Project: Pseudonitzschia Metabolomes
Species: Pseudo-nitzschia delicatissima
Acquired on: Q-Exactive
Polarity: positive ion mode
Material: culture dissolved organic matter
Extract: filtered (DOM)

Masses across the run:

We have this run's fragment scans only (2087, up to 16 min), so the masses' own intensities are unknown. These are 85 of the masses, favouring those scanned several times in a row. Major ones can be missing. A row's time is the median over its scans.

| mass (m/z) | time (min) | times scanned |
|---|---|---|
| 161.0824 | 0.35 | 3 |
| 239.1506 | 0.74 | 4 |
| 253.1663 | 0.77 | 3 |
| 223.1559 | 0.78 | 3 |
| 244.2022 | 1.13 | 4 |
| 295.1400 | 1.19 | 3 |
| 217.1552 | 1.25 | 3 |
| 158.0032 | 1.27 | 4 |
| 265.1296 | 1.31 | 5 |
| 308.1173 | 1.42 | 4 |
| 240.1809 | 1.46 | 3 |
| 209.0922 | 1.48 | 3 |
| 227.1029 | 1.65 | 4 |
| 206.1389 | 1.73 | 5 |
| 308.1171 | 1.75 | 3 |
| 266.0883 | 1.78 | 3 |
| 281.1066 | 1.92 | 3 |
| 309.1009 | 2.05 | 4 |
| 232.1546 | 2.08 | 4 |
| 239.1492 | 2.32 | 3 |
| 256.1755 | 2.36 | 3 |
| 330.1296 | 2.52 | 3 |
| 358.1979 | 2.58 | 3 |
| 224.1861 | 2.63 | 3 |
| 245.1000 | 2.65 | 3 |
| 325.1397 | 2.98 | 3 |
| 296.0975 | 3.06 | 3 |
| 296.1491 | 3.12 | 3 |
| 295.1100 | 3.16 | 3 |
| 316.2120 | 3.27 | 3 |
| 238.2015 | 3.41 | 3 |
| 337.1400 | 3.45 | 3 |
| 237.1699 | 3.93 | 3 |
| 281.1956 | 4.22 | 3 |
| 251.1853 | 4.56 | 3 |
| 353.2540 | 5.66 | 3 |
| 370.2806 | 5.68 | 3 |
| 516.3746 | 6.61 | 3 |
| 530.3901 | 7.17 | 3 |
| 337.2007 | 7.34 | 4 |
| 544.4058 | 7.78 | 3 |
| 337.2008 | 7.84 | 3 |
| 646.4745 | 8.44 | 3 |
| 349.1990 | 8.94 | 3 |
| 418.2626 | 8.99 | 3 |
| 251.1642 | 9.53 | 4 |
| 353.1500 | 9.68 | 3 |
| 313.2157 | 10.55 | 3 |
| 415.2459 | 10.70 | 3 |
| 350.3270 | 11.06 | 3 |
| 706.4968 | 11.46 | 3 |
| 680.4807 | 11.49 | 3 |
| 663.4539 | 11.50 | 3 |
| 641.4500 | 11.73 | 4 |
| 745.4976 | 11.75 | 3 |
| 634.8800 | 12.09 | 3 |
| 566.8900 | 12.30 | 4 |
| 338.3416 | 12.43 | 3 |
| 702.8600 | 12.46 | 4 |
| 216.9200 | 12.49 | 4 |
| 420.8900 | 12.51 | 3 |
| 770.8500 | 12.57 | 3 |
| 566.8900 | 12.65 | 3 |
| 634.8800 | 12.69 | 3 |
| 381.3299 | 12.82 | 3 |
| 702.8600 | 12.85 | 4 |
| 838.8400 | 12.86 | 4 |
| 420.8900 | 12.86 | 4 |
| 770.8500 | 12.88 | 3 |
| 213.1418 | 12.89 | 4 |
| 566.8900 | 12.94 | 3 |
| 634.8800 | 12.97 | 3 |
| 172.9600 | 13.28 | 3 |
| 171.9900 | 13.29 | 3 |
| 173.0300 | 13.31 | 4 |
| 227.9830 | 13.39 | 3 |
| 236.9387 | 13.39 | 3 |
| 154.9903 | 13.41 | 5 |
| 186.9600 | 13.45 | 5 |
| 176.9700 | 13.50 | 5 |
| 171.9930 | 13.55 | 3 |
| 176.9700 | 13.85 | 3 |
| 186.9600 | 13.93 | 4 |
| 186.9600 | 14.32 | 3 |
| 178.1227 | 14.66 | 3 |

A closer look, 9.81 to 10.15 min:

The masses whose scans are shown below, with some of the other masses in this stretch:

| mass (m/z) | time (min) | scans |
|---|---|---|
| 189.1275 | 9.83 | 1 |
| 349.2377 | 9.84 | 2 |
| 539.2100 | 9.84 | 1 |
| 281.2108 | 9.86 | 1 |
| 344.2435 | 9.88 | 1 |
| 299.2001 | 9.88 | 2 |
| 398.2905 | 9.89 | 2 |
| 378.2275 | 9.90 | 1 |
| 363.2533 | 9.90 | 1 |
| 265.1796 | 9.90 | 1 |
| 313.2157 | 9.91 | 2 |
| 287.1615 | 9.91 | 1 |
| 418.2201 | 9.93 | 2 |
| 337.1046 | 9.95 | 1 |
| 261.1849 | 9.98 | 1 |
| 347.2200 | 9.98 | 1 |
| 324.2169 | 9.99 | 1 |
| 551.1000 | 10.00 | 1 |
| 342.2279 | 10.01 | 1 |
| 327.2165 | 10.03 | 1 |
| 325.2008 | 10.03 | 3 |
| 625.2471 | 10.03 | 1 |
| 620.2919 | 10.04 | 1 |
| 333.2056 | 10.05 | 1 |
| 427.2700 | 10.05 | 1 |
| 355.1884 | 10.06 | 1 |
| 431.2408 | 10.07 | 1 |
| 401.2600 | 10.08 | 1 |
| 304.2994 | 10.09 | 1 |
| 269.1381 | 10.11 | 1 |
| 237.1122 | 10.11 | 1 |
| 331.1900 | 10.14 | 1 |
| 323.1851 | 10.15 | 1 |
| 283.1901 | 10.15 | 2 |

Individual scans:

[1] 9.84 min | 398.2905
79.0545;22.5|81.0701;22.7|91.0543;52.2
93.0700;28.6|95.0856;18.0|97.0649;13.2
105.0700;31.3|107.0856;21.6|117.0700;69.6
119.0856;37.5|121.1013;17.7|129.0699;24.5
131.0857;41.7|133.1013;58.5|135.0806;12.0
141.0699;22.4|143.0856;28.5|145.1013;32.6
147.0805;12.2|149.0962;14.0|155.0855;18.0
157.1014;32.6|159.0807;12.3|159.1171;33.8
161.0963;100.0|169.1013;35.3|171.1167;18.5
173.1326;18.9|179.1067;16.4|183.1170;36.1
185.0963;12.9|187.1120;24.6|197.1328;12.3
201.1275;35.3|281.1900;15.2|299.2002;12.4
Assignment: Likely formula C22H36O5 ([M+NH4]+, ion C22H40NO5+). Confidence 0.80.
Annotated peaks:
79.0545 C6H7+
81.0701 C6H9+
91.0543 C7H7+
93.0700 C7H9+
95.0856 C7H11+
97.0649 C6H9O+
105.0700 C8H9+
107.0856 C8H11+
117.0700 C9H9+
119.0856 C9H11+
121.1013 C9H13+
129.0699 C10H9+
131.0857 C10H11+
133.1013 C10H13+
135.0806 C9H11O+
141.0699 C11H9+
143.0856 C11H11+
145.1013 C11H13+
147.0805 C10H11O+
149.0962 C10H13O+
155.0855 C12H11+
157.1014 C12H13+
159.0807 C11H11O+
159.1171 C12H15+
161.0963 C11H13O+
169.1013 C13H13+
171.1167 C13H15+
173.1326 C13H17+
179.1067 C11H15O2+
183.1170 C14H15+
185.0963 C13H13O+
187.1120 C13H15O+
197.1328 C15H17+
201.1275 C14H17O+
281.1900 C20H25O+
299.2002 C20H27O2+

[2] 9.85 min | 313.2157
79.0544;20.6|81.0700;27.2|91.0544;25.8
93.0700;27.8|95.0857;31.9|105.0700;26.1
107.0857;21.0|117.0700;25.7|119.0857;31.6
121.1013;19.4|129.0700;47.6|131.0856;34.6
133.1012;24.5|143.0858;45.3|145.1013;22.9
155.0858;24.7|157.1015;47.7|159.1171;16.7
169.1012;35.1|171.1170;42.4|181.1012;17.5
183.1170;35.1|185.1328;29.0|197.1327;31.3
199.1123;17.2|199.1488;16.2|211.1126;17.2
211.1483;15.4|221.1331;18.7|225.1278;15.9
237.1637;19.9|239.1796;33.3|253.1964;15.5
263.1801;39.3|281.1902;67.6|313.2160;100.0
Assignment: Composition C21H29O2+; not identified further. Confidence 1.00.
Annotated peaks:
79.0544 C6H7+
81.0700 C6H9+
91.0544 C7H7+
93.0700 C7H9+
95.0857 C7H11+
105.0700 C8H9+
107.0857 C8H11+
117.0700 C9H9+
119.0857 C9H11+
121.1013 C9H13+
129.0700 C10H9+
131.0856 C10H11+
133.1012 C10H13+
143.0858 C11H11+
145.1013 C11H13+
155.0858 C12H11+
157.1015 C12H13+
159.1171 C12H15+
169.1012 C13H13+
171.1170 C13H15+
181.1012 C14H13+
183.1170 C14H15+
185.1328 C14H17+
197.1327 C15H17+
199.1123 C14H15O+
199.1488 C15H19+
211.1126 C15H15O+
211.1483 C16H19+
225.1278 C16H17O+ loss of C5H12O
237.1637 C18H21+ loss of C3H8O2
239.1796 C18H23+ loss of C3H6O2
253.1964 C19H25+ loss of C2H4O2
263.1801 C20H23+
281.1902 C20H25O+ loss of CH4O
313.2160 precursor

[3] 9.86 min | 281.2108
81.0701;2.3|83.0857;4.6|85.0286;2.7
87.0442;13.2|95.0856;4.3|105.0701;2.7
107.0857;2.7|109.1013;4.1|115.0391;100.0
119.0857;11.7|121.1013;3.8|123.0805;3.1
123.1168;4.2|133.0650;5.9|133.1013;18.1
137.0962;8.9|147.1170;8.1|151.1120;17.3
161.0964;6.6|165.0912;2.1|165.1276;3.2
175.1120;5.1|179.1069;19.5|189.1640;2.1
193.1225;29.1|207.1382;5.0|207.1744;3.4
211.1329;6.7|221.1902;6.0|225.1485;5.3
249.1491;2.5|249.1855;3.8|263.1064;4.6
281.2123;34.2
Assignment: Composition C17H29O3+; not identified further. Confidence 0.96.
Annotated peaks:
83.0857 C6H11+
87.0442 C4H7O2+
95.0856 C7H11+
109.1013 C8H13+
115.0391 C5H7O3+
119.0857 C9H11+
123.1168 C9H15+
133.0650 C9H9O+
133.1013 C10H13+
137.0962 C9H13O+
147.1170 C11H15+
151.1120 C10H15O+
179.1069 C11H15O2+
193.1225 C12H17O2+ loss of C5H12O
207.1382 C13H19O2+ loss of C4H10O
211.1329 C12H19O3+ loss of C5H10
221.1902 C15H25O+ loss of C2H4O2
225.1485 C13H21O3+ loss of C4H8
281.2123 precursor

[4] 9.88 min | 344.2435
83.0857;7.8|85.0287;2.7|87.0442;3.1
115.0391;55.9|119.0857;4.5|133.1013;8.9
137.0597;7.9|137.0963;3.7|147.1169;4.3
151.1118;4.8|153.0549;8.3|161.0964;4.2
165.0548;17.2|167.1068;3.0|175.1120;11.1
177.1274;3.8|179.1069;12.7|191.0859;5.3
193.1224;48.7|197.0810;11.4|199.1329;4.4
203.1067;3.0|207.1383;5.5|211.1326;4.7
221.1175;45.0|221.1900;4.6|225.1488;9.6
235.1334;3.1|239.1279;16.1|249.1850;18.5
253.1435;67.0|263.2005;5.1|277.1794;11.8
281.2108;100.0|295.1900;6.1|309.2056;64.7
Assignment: Likely formula C18H30O5 ([M+NH4]+, ion C18H34NO5+). Confidence 0.98.
Annotated peaks:
83.0857 C6H11+
115.0391 C5H7O3+
119.0857 C9H11+
133.1013 C10H13+
137.0597 C8H9O2+
147.1169 C11H15+
151.1118 C10H15O+
153.0549 C8H9O3+
161.0964 C11H13O+
165.0548 C9H9O3+
175.1120 C12H15O+
179.1069 C11H15O2+
199.1329 C11H19O3+
211.1326 C12H19O3+
221.1900 C15H25O+
225.1488 C13H21O3+
249.1850 C16H25O2+
263.2005 C17H27O2+
277.1794 C17H25O3+
281.2108 C17H29O3+ loss of CH5NO2
295.1900 C17H27O4+
309.2056 C18H29O4+ loss of H2O + NH3

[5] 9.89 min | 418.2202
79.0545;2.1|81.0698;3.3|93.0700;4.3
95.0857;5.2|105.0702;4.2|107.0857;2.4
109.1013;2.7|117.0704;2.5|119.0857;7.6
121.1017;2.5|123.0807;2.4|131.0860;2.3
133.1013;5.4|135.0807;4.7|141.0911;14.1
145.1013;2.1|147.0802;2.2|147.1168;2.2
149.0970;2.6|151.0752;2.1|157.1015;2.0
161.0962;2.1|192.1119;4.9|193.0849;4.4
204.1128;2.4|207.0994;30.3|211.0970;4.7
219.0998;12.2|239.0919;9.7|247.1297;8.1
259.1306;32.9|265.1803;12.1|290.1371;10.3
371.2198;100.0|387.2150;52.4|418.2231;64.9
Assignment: Small ions: 141.0911 C8H13O2+, 133.1013 C10H13+, 119.0857 C9H11+, 95.0857 C7H11+. No confident formula. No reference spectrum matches.

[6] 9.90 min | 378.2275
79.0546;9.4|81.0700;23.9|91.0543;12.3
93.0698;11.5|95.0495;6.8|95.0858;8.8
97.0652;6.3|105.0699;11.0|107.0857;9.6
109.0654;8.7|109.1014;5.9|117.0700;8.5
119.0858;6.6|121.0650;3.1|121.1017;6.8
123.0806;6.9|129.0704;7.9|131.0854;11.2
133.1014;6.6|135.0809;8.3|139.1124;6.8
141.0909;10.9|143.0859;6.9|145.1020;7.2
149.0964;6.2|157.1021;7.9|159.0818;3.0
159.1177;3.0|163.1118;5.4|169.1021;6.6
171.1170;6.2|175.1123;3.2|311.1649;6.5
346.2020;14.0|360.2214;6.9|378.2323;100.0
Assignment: Losses from the precursor: CH4O to 346.2020. Tentative formulas, best first: C21H32NO5+, score 0.83. Under C21H32NO5+: peaks explained: 346.2020 C20H28NO4+, 311.1649 C20H23O3+, 175.1123 C12H15O+, 171.1170 C13H15+, 169.1021 C13H13+, 163.1118 C11H15O+, 159.1177 C12H15+, 157.1021 C12H13+, 149.0964 C10H13O+, 145.1020 C11H13+, 143.0859 C11H11+, 141.0909 C8H13O2+, 139.1124 C9H15O+, 135.0809 C9H11O+, 133.1014 C10H13+, 131.0854 C10H11+, 129.0704 C10H9+, 123.0806 C8H11O+, 121.1017 C9H13+, 121.0650 C8H9O+, 119.0858 C9H11+, 117.0700 C9H9+, 109.1014 C8H13+, 109.0654 C7H9O+, 107.0857 C8H11+, 105.0699 C8H9+, 97.0652 C6H9O+, 95.0858 C7H11+, 95.0495 C6H7O+, 93.0698 C7H9+, 91.0543 C7H7+, 81.0700 C6H9+, 79.0546 C6H7+. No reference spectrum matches.

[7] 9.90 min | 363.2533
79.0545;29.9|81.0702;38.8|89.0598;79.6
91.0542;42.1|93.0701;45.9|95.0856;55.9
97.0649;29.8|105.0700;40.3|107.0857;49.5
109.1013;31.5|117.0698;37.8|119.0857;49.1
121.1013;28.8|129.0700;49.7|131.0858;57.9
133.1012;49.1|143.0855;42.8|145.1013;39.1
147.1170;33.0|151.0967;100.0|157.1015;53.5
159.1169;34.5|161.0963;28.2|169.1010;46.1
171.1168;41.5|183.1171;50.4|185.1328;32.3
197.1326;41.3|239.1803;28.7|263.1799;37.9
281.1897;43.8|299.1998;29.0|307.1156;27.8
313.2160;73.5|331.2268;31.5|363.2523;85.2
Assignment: Composition C22H35O4+; not identified further. Confidence 1.00.
Annotated peaks:
79.0545 C6H7+
81.0702 C6H9+
91.0542 C7H7+
93.0701 C7H9+
95.0856 C7H11+
97.0649 C6H9O+
105.0700 C8H9+
107.0857 C8H11+
109.1013 C8H13+
117.0698 C9H9+
119.0857 C9H11+
121.1013 C9H13+
129.0700 C10H9+
131.0858 C10H11+
133.1012 C10H13+
143.0855 C11H11+
145.1013 C11H13+
147.1170 C11H15+
151.0967 C6H15O4+
157.1015 C12H13+
159.1169 C12H15+
161.0963 C11H13O+
169.1010 C13H13+
171.1168 C13H15+
183.1171 C14H15+
185.1328 C14H17+
197.1326 C15H17+
263.1799 C20H23+
281.1897 C20H25O+
299.1998 C20H27O2+
313.2160 C21H29O2+
331.2268 C21H31O3+ loss of CH4O
363.2523 precursor

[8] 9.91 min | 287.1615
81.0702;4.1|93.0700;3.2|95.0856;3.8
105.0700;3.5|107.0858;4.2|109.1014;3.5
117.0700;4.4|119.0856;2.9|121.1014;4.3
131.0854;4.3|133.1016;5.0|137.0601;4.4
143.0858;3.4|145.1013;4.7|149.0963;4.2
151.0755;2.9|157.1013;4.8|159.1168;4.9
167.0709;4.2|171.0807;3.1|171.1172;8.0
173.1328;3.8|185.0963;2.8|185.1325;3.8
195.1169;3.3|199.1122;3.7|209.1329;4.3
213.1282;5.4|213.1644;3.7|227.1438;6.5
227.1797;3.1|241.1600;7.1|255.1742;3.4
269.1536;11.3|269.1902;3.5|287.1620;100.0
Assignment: Composition C16H24NaO3+; not identified further. Another ion of the same compound would help confirm this. Confidence 0.98.
Annotated peaks:
81.0702 C6H9+
93.0700 C7H9+
95.0856 C7H11+
105.0700 C8H9+
107.0858 C8H11+
109.1014 C8H13+
117.0700 C9H9+
119.0856 C9H11+
121.1014 C9H13+
131.0854 C10H11+
133.1016 C10H13+
137.0601 C8H9O2+
143.0858 C11H11+
145.1013 C11H13+
149.0963 C10H13O+
151.0755 C9H11O2+
157.1013 C12H13+
159.1168 C12H15+
167.0709 C9H11O3+
171.1172 C13H15+
173.1328 C13H17+
185.0963 C13H13O+
185.1325 C14H17+
195.1169 C15H15+
199.1122 C14H15O+
209.1329 C16H17+
213.1282 C15H17O+
213.1644 C16H21+
227.1438 C16H19O+
287.1620 precursor

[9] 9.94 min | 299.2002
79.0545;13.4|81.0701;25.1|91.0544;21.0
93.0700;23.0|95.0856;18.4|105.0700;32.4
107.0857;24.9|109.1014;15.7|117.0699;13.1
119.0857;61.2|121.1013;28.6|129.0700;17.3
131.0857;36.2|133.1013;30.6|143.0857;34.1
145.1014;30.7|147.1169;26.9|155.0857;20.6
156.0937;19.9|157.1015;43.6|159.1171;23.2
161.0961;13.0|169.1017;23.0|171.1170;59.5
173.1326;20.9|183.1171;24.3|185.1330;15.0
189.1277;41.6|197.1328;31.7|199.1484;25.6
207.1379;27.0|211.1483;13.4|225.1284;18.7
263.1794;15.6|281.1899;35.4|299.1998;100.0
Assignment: Composition C20H27O2+; not identified further. Confidence 1.00.
Annotated peaks:
79.0545 C6H7+
81.0701 C6H9+
91.0544 C7H7+
93.0700 C7H9+
95.0856 C7H11+
105.0700 C8H9+
107.0857 C8H11+
109.1014 C8H13+
117.0699 C9H9+
119.0857 C9H11+
121.1013 C9H13+
129.0700 C10H9+
131.0857 C10H11+
133.1013 C10H13+
143.0857 C11H11+
145.1014 C11H13+
147.1169 C11H15+
155.0857 C12H11+
156.0937 C12H12+•
157.1015 C12H13+
159.1171 C12H15+
161.0961 C11H13O+
169.1017 C13H13+
171.1170 C13H15+
173.1326 C13H17+
183.1171 C14H15+
185.1330 C14H17+
189.1277 C13H17O+
197.1328 C15H17+
199.1484 C15H19+
207.1379 C13H19O2+ loss of C7H8
211.1483 C16H19+ loss of C4H8O2
225.1284 C16H17O+ loss of C4H10O
263.1794 C20H23+ loss of 2 H2O
281.1899 C20H25O+ loss of H2O
299.1998 precursor

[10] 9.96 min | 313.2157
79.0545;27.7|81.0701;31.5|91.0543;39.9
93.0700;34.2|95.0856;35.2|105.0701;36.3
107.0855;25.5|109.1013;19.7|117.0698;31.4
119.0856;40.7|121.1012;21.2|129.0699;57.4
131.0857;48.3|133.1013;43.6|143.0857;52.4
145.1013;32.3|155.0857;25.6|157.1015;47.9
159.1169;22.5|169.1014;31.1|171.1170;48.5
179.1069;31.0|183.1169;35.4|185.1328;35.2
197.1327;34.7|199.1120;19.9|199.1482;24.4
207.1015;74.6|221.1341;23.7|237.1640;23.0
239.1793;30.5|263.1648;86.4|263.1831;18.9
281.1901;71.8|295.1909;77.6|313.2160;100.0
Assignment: Composition C21H29O2+; not identified further. Confidence 0.99.
Annotated peaks:
79.0545 C6H7+
81.0701 C6H9+
91.0543 C7H7+
93.0700 C7H9+
95.0856 C7H11+
105.0701 C8H9+
107.0855 C8H11+
109.1013 C8H13+
117.0698 C9H9+
119.0856 C9H11+
121.1012 C9H13+
129.0699 C10H9+
131.0857 C10H11+
133.1013 C10H13+
143.0857 C11H11+
145.1013 C11H13+
155.0857 C12H11+
157.1015 C12H13+
159.1169 C12H15+
169.1014 C13H13+
171.1170 C13H15+
179.1069 C11H15O2+
183.1169 C14H15+
185.1328 C14H17+
197.1327 C15H17+
199.1120 C14H15O+
199.1482 C15H19+
237.1640 C18H21+ loss of C3H8O2
239.1793 C18H23+ loss of C3H6O2
281.1901 C20H25O+ loss of CH4O
313.2160 precursor

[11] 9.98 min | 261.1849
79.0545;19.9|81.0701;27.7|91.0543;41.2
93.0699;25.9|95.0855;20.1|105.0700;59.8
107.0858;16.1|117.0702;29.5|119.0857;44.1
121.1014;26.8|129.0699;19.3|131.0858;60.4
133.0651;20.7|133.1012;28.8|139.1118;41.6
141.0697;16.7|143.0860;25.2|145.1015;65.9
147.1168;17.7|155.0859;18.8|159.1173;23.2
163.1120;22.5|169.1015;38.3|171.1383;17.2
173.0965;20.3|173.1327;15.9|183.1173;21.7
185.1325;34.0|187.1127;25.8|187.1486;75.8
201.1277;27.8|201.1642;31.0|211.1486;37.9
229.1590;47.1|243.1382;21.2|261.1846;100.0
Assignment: Composition C17H25O2+; not identified further. Confidence 1.00.
Annotated peaks:
79.0545 C6H7+
81.0701 C6H9+
91.0543 C7H7+
93.0699 C7H9+
95.0855 C7H11+
105.0700 C8H9+
107.0858 C8H11+
117.0702 C9H9+
119.0857 C9H11+
121.1014 C9H13+
129.0699 C10H9+
131.0858 C10H11+
133.0651 C9H9O+
133.1012 C10H13+
139.1118 C9H15O+
141.0697 C11H9+
143.0860 C11H11+
145.1015 C11H13+
147.1168 C11H15+
159.1173 C12H15+
163.1120 C11H15O+ loss of C6H10O
171.1383 C10H19O2+ loss of C7H6
173.0965 C12H13O+ loss of C5H12O
173.1327 C13H17+ loss of C4H8O2
183.1173 C14H15+
185.1325 C14H17+ loss of C3H8O2
187.1127 C13H15O+ loss of C4H10O
187.1486 C14H19+ loss of C3H6O2
201.1277 C14H17O+ loss of C3H8O
201.1642 C15H21+ loss of C2H4O2
211.1486 C16H19+
229.1590 C16H21O+ loss of CH4O
261.1846 precursor

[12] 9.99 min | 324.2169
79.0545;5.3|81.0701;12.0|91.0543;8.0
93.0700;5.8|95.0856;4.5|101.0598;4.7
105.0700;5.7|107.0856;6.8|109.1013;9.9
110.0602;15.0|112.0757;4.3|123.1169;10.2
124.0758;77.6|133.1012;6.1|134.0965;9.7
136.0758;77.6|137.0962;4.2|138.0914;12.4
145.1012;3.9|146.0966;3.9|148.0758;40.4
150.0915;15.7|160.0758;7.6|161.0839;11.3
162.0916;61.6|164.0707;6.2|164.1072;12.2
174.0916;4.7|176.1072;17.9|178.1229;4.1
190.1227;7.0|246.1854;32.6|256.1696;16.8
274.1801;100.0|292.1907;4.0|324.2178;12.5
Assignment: Composition C18H30NO4+; not identified further. Confidence 1.00.
Annotated peaks:
79.0545 C6H7+
81.0701 C6H9+
91.0543 C7H7+
93.0700 C7H9+
95.0856 C7H11+
101.0598 C5H9O2+
105.0700 C8H9+
107.0856 C8H11+
109.1013 C8H13+
110.0602 C6H8NO+
112.0757 C6H10NO+
123.1169 C9H15+
124.0758 C7H10NO+
133.1012 C10H13+
134.0965 C9H12N+
136.0758 C8H10NO+
137.0962 C9H13O+
138.0914 C8H12NO+
148.0758 C9H10NO+
150.0915 C9H12NO+
160.0758 C10H10NO+
161.0839 C10H11NO+•
162.0916 C10H12NO+
164.0707 C9H10NO2+
164.1072 C10H14NO+
174.0916 C11H12NO+
176.1072 C11H14NO+
178.1229 C11H16NO+
190.1227 C12H16NO+
246.1854 C16H24NO+ loss of C2H6O3
256.1696 C17H22NO+
274.1801 C17H24NO2+
324.2178 precursor

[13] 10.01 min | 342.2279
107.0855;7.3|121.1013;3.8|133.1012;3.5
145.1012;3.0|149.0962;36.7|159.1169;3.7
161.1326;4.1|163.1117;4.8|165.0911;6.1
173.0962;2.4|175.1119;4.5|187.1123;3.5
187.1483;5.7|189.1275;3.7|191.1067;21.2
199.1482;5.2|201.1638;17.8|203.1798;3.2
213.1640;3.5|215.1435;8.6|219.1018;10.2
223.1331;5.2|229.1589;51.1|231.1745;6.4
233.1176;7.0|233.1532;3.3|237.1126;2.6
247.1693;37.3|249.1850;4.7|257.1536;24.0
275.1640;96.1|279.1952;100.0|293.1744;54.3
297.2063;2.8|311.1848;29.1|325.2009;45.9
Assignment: Likely formula C18H28O5 ([M+NH4]+, ion C18H32NO5+). Confidence 0.99.
Annotated peaks:
107.0855 C8H11+
149.0962 C10H13O+
161.1326 C12H17+
163.1117 C11H15O+
165.0911 C10H13O2+
175.1119 C12H15O+
187.1483 C14H19+
199.1482 C15H19+
201.1638 C15H21+
215.1435 C15H19O+
223.1331 C13H19O3+
229.1589 C16H21O+
231.1745 C16H23O+
247.1693 C16H23O2+
249.1850 C16H25O2+ loss of C2H7NO3
257.1536 C17H21O2+
275.1640 C17H23O3+
279.1952 C17H27O3+ loss of CH5NO2
293.1744 C17H25O4+
311.1848 C17H27O5+ loss of CH5N
325.2009 C18H29O5+ loss of NH3

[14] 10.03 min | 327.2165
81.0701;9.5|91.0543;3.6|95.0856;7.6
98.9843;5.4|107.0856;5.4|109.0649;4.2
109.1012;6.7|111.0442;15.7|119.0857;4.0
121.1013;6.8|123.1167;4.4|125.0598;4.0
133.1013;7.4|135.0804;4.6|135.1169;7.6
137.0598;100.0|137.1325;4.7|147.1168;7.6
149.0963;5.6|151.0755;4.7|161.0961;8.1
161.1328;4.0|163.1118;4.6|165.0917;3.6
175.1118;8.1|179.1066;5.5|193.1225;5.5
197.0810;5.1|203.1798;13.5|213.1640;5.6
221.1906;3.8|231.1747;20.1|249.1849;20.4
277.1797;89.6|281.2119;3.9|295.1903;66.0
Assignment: Composition C18H31O5+; not identified further. Confidence 0.98.
Annotated peaks:
81.0701 C6H9+
95.0856 C7H11+
107.0856 C8H11+
109.0649 C7H9O+
109.1012 C8H13+
111.0442 C6H7O2+
119.0857 C9H11+
121.1013 C9H13+
123.1167 C9H15+
133.1013 C10H13+
135.0804 C9H11O+
135.1169 C10H15+
137.0598 C8H9O2+
137.1325 C10H17+
147.1168 C11H15+
149.0963 C10H13O+
151.0755 C9H11O2+
161.0961 C11H13O+
163.1118 C11H15O+
175.1118 C12H15O+
179.1066 C11H15O2+
193.1225 C12H17O2+
197.0810 C10H13O4+
203.1798 C15H23+
213.1640 C16H21+
231.1747 C16H23O+
249.1849 C16H25O2+ loss of C2H6O3
277.1797 C17H25O3+
295.1903 C17H27O4+ loss of CH4O

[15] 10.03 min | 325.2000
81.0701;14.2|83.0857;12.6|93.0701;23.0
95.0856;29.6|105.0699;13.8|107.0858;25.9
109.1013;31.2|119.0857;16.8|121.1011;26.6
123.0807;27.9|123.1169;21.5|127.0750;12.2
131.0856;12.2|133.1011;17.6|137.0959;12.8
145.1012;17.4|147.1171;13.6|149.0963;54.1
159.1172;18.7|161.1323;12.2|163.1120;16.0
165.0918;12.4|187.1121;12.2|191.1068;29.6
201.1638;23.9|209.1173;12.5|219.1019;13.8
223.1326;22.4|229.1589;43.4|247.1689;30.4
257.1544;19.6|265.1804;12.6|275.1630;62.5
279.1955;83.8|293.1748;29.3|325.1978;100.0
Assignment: Comes out with scan 13, and together they fit one molecule, C18H28O5, as [M+NH4]+ there and [M+H]+ here. Going by this scan only: Losses from the precursor: CH4O to 293.1748, CH2O2 to 279.1955. Small ions: 165.0918 C10H13O2+, 163.1120 C11H15O+, 161.1323 C12H17+, 159.1172 C12H15+, 149.0963 C10H13O+, 147.1171 C11H15+, 145.1012 C11H13+, 133.1011 C10H13+, 131.0856 C10H11+, 123.1169 C9H15+, 123.0807 C8H11O+, 121.1011 C9H13+, 119.0857 C9H11+, 109.1013 C8H13+, 107.0858 C8H11+, 105.0699 C8H9+, 95.0856 C7H11+, 93.0701 C7H9+, 83.0857 C6H11+, 81.0701 C6H9+. No confident formula. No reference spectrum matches.

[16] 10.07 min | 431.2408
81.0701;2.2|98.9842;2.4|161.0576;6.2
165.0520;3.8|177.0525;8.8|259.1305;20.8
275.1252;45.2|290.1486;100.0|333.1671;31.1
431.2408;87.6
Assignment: Tentative composition C23H36NaO6+. Another ion of the same compound would help confirm this. Confidence 0.50.
Annotated peaks:
161.0576 C8H10NaO2+
177.0525 C8H10NaO3+
259.1305 C14H20NaO3+
275.1252 C14H20NaO4+
290.1486 C15H23NaO4+•
333.1671 C17H26NaO5+ loss of C6H10O
431.2408 precursor

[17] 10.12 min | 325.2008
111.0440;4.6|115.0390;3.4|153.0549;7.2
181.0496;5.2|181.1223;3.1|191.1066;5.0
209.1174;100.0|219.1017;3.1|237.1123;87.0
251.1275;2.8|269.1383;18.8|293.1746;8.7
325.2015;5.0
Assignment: Comes out with scan 13, and together they fit one molecule, C18H28O5, as [M+NH4]+ there and [M+H]+ here. The ion is then C18H29O5+.
Annotated peaks:
111.0440 C6H7O2+
153.0549 C8H9O3+
181.0496 C9H9O4+
191.1066 C12H15O2+
209.1174 C12H17O3+
237.1123 C13H17O4+ loss of C5H12O
269.1383 C14H21O5+ loss of C4H8
293.1746 C17H25O4+ loss of CH4O
325.2015 precursor

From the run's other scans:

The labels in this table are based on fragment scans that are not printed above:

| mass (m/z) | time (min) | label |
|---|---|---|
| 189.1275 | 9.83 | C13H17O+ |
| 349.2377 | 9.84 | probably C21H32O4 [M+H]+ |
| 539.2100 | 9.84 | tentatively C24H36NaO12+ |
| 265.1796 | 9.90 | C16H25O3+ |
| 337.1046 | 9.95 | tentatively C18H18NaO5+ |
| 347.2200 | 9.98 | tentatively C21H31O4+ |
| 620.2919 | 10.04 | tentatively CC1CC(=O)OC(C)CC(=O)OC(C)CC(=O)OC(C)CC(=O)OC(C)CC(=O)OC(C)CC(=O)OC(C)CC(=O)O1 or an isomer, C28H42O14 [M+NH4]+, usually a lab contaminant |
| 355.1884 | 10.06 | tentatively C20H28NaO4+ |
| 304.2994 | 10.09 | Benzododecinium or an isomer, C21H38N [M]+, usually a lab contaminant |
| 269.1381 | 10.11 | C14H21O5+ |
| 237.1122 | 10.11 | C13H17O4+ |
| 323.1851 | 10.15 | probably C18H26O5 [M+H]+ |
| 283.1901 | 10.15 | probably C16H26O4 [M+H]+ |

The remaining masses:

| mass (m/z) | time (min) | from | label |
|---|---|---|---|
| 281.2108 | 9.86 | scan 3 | C17H29O3+ |
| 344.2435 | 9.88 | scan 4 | probably C18H30O5 [M+NH4]+ |
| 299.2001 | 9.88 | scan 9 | C20H27O2+ |
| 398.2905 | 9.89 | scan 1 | probably C22H36O5 [M+NH4]+ |
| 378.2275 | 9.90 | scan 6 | unassigned |
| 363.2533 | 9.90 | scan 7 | C22H35O4+ |
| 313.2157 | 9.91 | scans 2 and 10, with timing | probably [M+H-2H2O]+ of the molecule that gives 349.2377 (C21H32O4) |
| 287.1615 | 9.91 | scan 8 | probably C16H24NaO3+ |
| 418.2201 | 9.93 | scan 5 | unassigned |
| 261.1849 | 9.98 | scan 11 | C17H25O2+ |
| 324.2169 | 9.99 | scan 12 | C18H30NO4+ |
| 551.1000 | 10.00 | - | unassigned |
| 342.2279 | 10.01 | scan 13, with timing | probably [M+NH4]+ of the molecule that gives 325.2008 (C18H28O5) |
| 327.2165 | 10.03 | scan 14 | C18H31O5+ |
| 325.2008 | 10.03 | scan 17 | probably C18H28O5 [M+H]+ |
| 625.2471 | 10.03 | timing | probably [M+Na]+ of the molecule that gives 620.2919 (C28H42O14), usually a lab contaminant |
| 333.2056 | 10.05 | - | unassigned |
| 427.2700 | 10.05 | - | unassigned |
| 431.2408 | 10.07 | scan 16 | tentatively C23H36NaO6+ |
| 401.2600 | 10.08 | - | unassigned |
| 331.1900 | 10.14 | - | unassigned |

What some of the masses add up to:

- At 9.84 min, 2 masses probably come from one molecule, C21H32O4: 349.2377 [M+H]+ and 313.2157 [M+H-2H2O]+.
- At 10.03 min, 2 masses probably come from one molecule, C18H28O5: 325.2008 [M+H]+ and 342.2279 [M+NH4]+.
- At 10.04 min, 2 masses probably come from one molecule, tentatively CC1CC(=O)OC(C)CC(=O)OC(C)CC(=O)OC(C)CC(=O)OC(C)CC(=O)OC(C)CC(=O)OC(C)CC(=O)O1 or an isomer (C28H42O14), usually a lab contaminant: 620.2919 [M+NH4]+ and 625.2471 [M+Na]+.